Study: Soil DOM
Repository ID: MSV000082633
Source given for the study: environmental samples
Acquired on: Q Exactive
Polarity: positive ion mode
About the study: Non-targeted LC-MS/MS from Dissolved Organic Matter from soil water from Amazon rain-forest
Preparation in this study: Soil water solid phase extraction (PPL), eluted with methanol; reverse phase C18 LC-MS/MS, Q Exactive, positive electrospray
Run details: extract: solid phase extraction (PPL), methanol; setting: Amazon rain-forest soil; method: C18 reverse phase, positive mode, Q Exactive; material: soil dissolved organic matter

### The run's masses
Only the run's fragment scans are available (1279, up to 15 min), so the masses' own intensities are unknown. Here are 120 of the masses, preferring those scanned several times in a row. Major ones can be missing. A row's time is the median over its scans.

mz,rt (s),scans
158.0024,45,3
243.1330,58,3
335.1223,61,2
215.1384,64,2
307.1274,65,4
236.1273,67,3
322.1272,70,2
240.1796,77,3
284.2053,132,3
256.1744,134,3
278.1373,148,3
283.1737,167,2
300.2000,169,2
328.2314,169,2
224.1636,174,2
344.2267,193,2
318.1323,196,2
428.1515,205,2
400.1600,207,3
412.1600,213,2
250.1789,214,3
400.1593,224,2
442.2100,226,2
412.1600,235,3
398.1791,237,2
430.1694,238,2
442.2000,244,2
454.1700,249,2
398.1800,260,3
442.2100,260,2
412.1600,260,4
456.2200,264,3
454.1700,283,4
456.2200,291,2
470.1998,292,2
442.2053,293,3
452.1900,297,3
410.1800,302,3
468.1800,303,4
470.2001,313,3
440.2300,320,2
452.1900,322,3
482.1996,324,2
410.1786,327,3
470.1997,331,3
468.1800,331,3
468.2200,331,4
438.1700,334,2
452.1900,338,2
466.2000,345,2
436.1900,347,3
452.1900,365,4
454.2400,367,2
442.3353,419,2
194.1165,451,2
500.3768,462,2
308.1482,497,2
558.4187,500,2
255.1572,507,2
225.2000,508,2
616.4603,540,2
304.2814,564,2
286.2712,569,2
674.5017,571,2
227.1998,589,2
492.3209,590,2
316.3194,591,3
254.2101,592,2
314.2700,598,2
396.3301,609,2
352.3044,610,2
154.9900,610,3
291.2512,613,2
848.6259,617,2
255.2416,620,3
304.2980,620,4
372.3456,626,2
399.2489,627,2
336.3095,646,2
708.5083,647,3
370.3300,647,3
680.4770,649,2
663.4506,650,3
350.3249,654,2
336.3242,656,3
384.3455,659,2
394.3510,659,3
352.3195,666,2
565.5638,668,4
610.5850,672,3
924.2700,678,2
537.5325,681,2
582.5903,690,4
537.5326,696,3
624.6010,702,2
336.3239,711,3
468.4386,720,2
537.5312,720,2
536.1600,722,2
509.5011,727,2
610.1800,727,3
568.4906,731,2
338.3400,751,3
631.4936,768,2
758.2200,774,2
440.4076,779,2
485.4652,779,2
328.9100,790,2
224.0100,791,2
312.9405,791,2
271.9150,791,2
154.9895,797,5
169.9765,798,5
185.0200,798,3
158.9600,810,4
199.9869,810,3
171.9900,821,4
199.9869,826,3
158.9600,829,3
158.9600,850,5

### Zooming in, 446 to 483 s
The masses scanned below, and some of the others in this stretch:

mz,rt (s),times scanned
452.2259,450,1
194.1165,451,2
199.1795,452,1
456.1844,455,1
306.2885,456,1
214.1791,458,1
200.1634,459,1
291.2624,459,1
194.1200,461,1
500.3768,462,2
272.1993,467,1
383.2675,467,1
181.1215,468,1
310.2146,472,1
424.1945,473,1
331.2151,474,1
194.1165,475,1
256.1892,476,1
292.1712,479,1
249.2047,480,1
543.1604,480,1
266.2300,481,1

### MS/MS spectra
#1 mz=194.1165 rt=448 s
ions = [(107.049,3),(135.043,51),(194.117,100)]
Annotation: Ion formula C11H16NO2+; adduct and structure open. (p = 0.99).
Fragment ions:
  107.049 C7H7O+
  135.043 C8H7O2+
  194.117 C11H16NO2+ precursor

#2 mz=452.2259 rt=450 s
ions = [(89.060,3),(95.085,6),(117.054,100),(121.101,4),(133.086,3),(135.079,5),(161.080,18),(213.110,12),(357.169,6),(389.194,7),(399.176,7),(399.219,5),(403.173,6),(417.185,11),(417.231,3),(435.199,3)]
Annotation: C23H34NO8+; most likely C23H30O8 as [M+NH4]+. No structure assigned. (p = 0.82).
Fragment ions:
  95.085 C7H11+
  117.054 C5H9O3+
  135.079 C9H11O+
  161.080 C7H13O4+
  357.169 C21H25O5+
  389.194 C22H29O6+
  403.173 C22H27O7+

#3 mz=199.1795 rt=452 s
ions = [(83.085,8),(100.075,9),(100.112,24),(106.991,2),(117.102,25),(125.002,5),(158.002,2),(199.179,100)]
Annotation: C11H23N2O+; most likely C11H22N2O as [M+H]+. No structure assigned. (p = 0.92).
Fragment ions:
  83.085 C6H11+
  100.075 C5H10NO+
  100.112 C6H14N+
  117.102 C5H13N2O+
  199.179 C11H23N2O+ precursor

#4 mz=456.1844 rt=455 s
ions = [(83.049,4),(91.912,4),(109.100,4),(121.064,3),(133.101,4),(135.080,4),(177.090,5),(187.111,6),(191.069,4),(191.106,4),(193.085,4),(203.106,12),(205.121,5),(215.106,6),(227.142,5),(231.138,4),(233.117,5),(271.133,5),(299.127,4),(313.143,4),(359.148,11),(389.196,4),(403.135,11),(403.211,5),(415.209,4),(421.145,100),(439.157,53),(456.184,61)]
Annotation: Ion formula probably C21H30NO10+.

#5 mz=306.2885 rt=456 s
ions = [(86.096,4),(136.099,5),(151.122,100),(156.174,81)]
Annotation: C19H36N3+; most likely C19H35N3 as [M+H]+. No structure assigned. (p = 0.81).
Fragment ions:
  86.096 C5H12N+
  151.122 C9H15N2+
  156.174 C10H22N+

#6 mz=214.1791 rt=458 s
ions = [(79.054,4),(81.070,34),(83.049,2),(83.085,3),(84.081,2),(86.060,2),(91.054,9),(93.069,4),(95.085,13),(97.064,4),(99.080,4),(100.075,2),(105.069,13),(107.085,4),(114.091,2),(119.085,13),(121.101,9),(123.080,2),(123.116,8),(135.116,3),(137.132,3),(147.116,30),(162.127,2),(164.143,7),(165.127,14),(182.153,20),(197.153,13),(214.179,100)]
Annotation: Ion formula C12H24NO2+; adduct and structure open. (p = 1.00).
Fragment ions:
  79.054 C6H7+
  81.070 C6H9+
  83.049 C5H7O+
  83.085 C6H11+
  84.081 C5H10N+
  86.060 C4H8NO+
  91.054 C7H7+
  93.069 C7H9+
  95.085 C7H11+
  97.064 C6H9O+
  99.080 C6H11O+
  100.075 C5H10NO+
  105.069 C8H9+
  107.085 C8H11+
  114.091 C6H12NO+
  119.085 C9H11+
  121.101 C9H13+
  123.116 C9H15+
  135.116 C10H15+
  137.132 C10H17+
  147.116 C11H15+
  162.127 C11H16N+
  164.143 C11H18N+
  165.127 C11H17O+
  182.153 C11H20NO+
  197.153 C12H21O2+
  214.179 C12H24NO2+ precursor

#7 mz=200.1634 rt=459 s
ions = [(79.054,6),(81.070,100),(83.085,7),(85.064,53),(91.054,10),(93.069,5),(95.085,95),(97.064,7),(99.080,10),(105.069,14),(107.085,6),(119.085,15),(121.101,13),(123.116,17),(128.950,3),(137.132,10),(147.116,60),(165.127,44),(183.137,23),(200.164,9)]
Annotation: Ion formula C11H22NO2+; adduct and structure open. (p = 0.96).
Fragment ions:
  79.054 C6H7+
  81.070 C6H9+
  83.085 C6H11+
  85.064 C5H9O+
  91.054 C7H7+
  93.069 C7H9+
  95.085 C7H11+
  97.064 C6H9O+
  99.080 C6H11O+
  105.069 C8H9+
  107.085 C8H11+
  119.085 C9H11+
  121.101 C9H13+
  123.116 C9H15+
  137.132 C10H17+
  147.116 C11H15+
  165.127 C11H17O+
  183.137 C11H19O2+
  200.164 C11H22NO2+ precursor

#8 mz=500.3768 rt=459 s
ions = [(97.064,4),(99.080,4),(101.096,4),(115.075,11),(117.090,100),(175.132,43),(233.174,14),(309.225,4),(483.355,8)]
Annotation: Likely PPG (8), CC(O)COC(C)COC(C)COC(C)COC(C)COC(C)COC(C)COC(C)CO (C24H50O9, [M+NH4]+). (p = 0.77).
Structure candidates for C24H50O9 [M+NH4]+, most likely first:
  PPG (8), CC(O)COC(C)COC(C)COC(C)COC(C)COC(C)COC(C)COC(C)CO (0.77)
  OCCCOCCCOCCCOCCCOCCCOCCCOCCCOCCCO (0.05)
  CC(O)COC(C)COC(C)COC(C)COCC(C)OCC(C)OCC(C)OCC(C)O (0.04)
  something else (0.14)
Fragment ions:
  115.075 C6H11O2+
  117.090 C6H13O2+
  175.132 C9H19O3+
  233.174 C12H25O4+

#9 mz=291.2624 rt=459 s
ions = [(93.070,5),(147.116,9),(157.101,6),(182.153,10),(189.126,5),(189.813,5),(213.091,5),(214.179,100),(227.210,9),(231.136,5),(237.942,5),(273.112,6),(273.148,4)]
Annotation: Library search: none. Formula candidates: C15H35N2O3+ 0.35.

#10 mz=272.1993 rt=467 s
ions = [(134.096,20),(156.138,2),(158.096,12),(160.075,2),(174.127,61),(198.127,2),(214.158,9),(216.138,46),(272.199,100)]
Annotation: C18H26NO+; most likely C18H25NO as [M+H]+. No structure assigned. (p = 0.92).
Fragment ions:
  134.096 C9H12N+
  158.096 C11H12N+
  174.127 C12H16N+
  214.158 C15H20N+
  216.138 C14H18NO+
  272.199 C18H26NO+ precursor

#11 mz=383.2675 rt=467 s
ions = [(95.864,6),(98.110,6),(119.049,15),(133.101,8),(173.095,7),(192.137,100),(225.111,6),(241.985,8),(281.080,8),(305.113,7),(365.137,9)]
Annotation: Ion formula probably C24H35N2O2+. (p = 0.83).
Fragment ions:
  119.049 C8H7O+
  133.101 C10H13+
  173.095 C12H13O+
  192.137 C12H18NO+

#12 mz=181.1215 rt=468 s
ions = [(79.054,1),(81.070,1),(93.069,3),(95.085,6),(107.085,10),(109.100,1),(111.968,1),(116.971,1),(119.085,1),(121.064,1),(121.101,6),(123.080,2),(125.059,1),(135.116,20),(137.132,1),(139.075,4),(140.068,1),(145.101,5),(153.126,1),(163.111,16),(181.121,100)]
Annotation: Dihydroactinidiolide, C11H16O2, [M+H]+, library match (level 2). SMILES CC1(C)CCCC2(C)OC(=O)C=C12.
Fragment ions:
  81.070 C6H9+
  93.069 C7H9+
  95.085 C7H11+
  107.085 C8H11+
  109.100 C8H13+
  119.085 C9H11+
  121.101 C9H13+
  123.080 C8H11O+
  125.059 C7H9O2+
  135.116 C10H15+
  137.132 C10H17+
  139.075 C8H11O2+
  145.101 C11H13+
  153.126 C10H17O+
  163.111 C11H15O+
  181.121 C11H17O2+ precursor

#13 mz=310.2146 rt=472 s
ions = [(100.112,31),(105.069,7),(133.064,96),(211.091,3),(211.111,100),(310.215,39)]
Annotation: C21H28NO+; most likely C21H27NO as [M+H]+. No structure assigned. (p = 0.95).
Fragment ions:
  100.112 C6H14N+
  105.069 C8H9+
  133.064 C9H9O+
  211.111 C15H15O+
  310.215 C21H28NO+ precursor

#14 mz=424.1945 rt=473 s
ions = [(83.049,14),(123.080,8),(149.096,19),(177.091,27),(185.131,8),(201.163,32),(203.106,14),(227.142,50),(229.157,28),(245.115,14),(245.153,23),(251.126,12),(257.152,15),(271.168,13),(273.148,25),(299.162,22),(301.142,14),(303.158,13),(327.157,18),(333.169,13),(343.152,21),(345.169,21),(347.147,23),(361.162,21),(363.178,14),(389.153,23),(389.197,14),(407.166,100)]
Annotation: Ion formula probably C21H30NO8+. (p = 0.68).
Fragment ions:
  83.049 C5H7O+
  123.080 C8H11O+
  149.096 C10H13O+
  177.091 C11H13O2+
  185.131 C14H17+
  201.163 C15H21+
  203.106 C13H15O2+
  227.142 C16H19O+
  229.157 C16H21O+
  245.115 C15H17O3+
  245.153 C16H21O2+
  251.126 C14H19O4+
  257.152 C17H21O2+
  271.168 C18H23O2+
  273.148 C17H21O3+
  299.162 C19H23O3+
  301.142 C18H21O4+
  303.158 C18H23O4+
  327.157 C20H23O4+
  333.169 C19H25O5+
  343.152 C20H23O5+
  345.169 C20H25O5+
  347.147 C19H23O6+
  361.162 C20H25O6+
  363.178 C20H27O6+

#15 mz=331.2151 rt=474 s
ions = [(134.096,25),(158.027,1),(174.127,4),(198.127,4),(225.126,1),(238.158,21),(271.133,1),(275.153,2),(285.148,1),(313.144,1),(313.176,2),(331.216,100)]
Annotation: Ion formula C23H27N2+; adduct and structure open. (p = 1.00).
Fragment ions:
  134.096 C9H12N+
  174.127 C12H16N+
  198.127 C14H16N+
  238.158 C17H20N+
  275.153 C19H19N2+
  331.216 C23H27N2+ precursor

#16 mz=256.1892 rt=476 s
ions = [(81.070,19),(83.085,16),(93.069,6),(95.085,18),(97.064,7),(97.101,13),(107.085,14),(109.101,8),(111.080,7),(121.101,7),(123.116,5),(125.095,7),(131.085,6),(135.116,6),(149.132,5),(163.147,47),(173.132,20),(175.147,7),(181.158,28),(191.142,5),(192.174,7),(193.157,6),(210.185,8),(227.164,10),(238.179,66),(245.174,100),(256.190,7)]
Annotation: Ion formula C14H26NO3+; adduct and structure open. (p = 1.00).
Fragment ions:
  81.070 C6H9+
  83.085 C6H11+
  93.069 C7H9+
  95.085 C7H11+
  97.064 C6H9O+
  97.101 C7H13+
  107.085 C8H11+
  109.101 C8H13+
  111.080 C7H11O+
  121.101 C9H13+
  123.116 C9H15+
  125.095 C8H13O+
  131.085 C10H11+
  135.116 C10H15+
  149.132 C11H17+
  163.147 C12H19+
  173.132 C13H17+
  175.147 C13H19+
  181.158 C12H21O+
  191.142 C13H19O+
  192.174 C13H22N+
  193.157 C13H21O+
  210.185 C13H24NO+
  227.164 C13H23O3+
  238.179 C14H24NO2+
  256.190 C14H26NO3+ precursor

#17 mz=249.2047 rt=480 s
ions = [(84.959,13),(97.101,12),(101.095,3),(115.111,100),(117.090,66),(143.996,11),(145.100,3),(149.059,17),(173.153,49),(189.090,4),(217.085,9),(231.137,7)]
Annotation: C13H29O4+; most likely C13H28O4 as [M+H]+. No structure assigned. (p = 0.98).
Fragment ions:
  97.101 C7H13+
  115.111 C7H15O+
  117.090 C6H13O2+
  173.153 C10H21O2+

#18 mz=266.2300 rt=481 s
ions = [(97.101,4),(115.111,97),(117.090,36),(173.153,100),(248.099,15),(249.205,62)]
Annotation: Likely Tri(propylene glycol) butyl ether, CCCCOCC(C)OCC(C)OCC(C)O (C13H28O4, [M+NH4]+). (p = 0.71).
Structure candidates for C13H28O4 [M+NH4]+, most likely first:
  Tri(propylene glycol) butyl ether, CCCCOCC(C)OCC(C)OCC(C)O (0.71)
  3-[3-(3-butoxypropoxy)propoxy]propan-1-ol, CCCCOCCCOCCCOCCCO (0.08)
  something else (0.21)
Fragment ions:
  97.101 C7H13+
  115.111 C7H15O+
  117.090 C6H13O2+
  173.153 C10H21O2+
  249.205 C13H29O4+

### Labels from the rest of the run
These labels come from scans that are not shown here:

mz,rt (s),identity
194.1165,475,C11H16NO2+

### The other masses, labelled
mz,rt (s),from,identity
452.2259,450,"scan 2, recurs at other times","probably C23H30O8 [M+NH4]+ (perhaps background, or a peak's tail)"
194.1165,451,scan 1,C11H16NO2+
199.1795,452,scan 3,probably C11H22N2O [M+H]+
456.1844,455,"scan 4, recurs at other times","tentatively C21H30NO10+ (perhaps background, or a peak's tail)"
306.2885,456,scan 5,probably C19H35N3 [M+H]+
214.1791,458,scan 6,C12H24NO2+
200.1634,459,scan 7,C11H22NO2+
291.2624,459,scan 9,not assigned
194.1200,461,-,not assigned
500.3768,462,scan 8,"likely PPG (8), C24H50O9 [M+NH4]+, usually a lab contaminant"
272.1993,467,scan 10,probably C18H25NO [M+H]+
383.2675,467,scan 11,tentatively C24H35N2O2+
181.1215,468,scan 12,"putatively Dihydroactinidiolide, C11H16O2 [M+H]+"
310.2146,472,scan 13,probably C21H27NO [M+H]+
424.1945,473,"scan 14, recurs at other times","tentatively C21H30NO8+ (perhaps background, or a peak's tail)"
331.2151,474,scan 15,C23H27N2+
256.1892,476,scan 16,C14H26NO3+
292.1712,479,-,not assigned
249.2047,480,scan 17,probably C13H28O4 [M+H]+
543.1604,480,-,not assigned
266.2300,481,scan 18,"likely Tri(propylene glycol) butyl ether, C13H28O4 [M+NH4]+, usually a lab contaminant"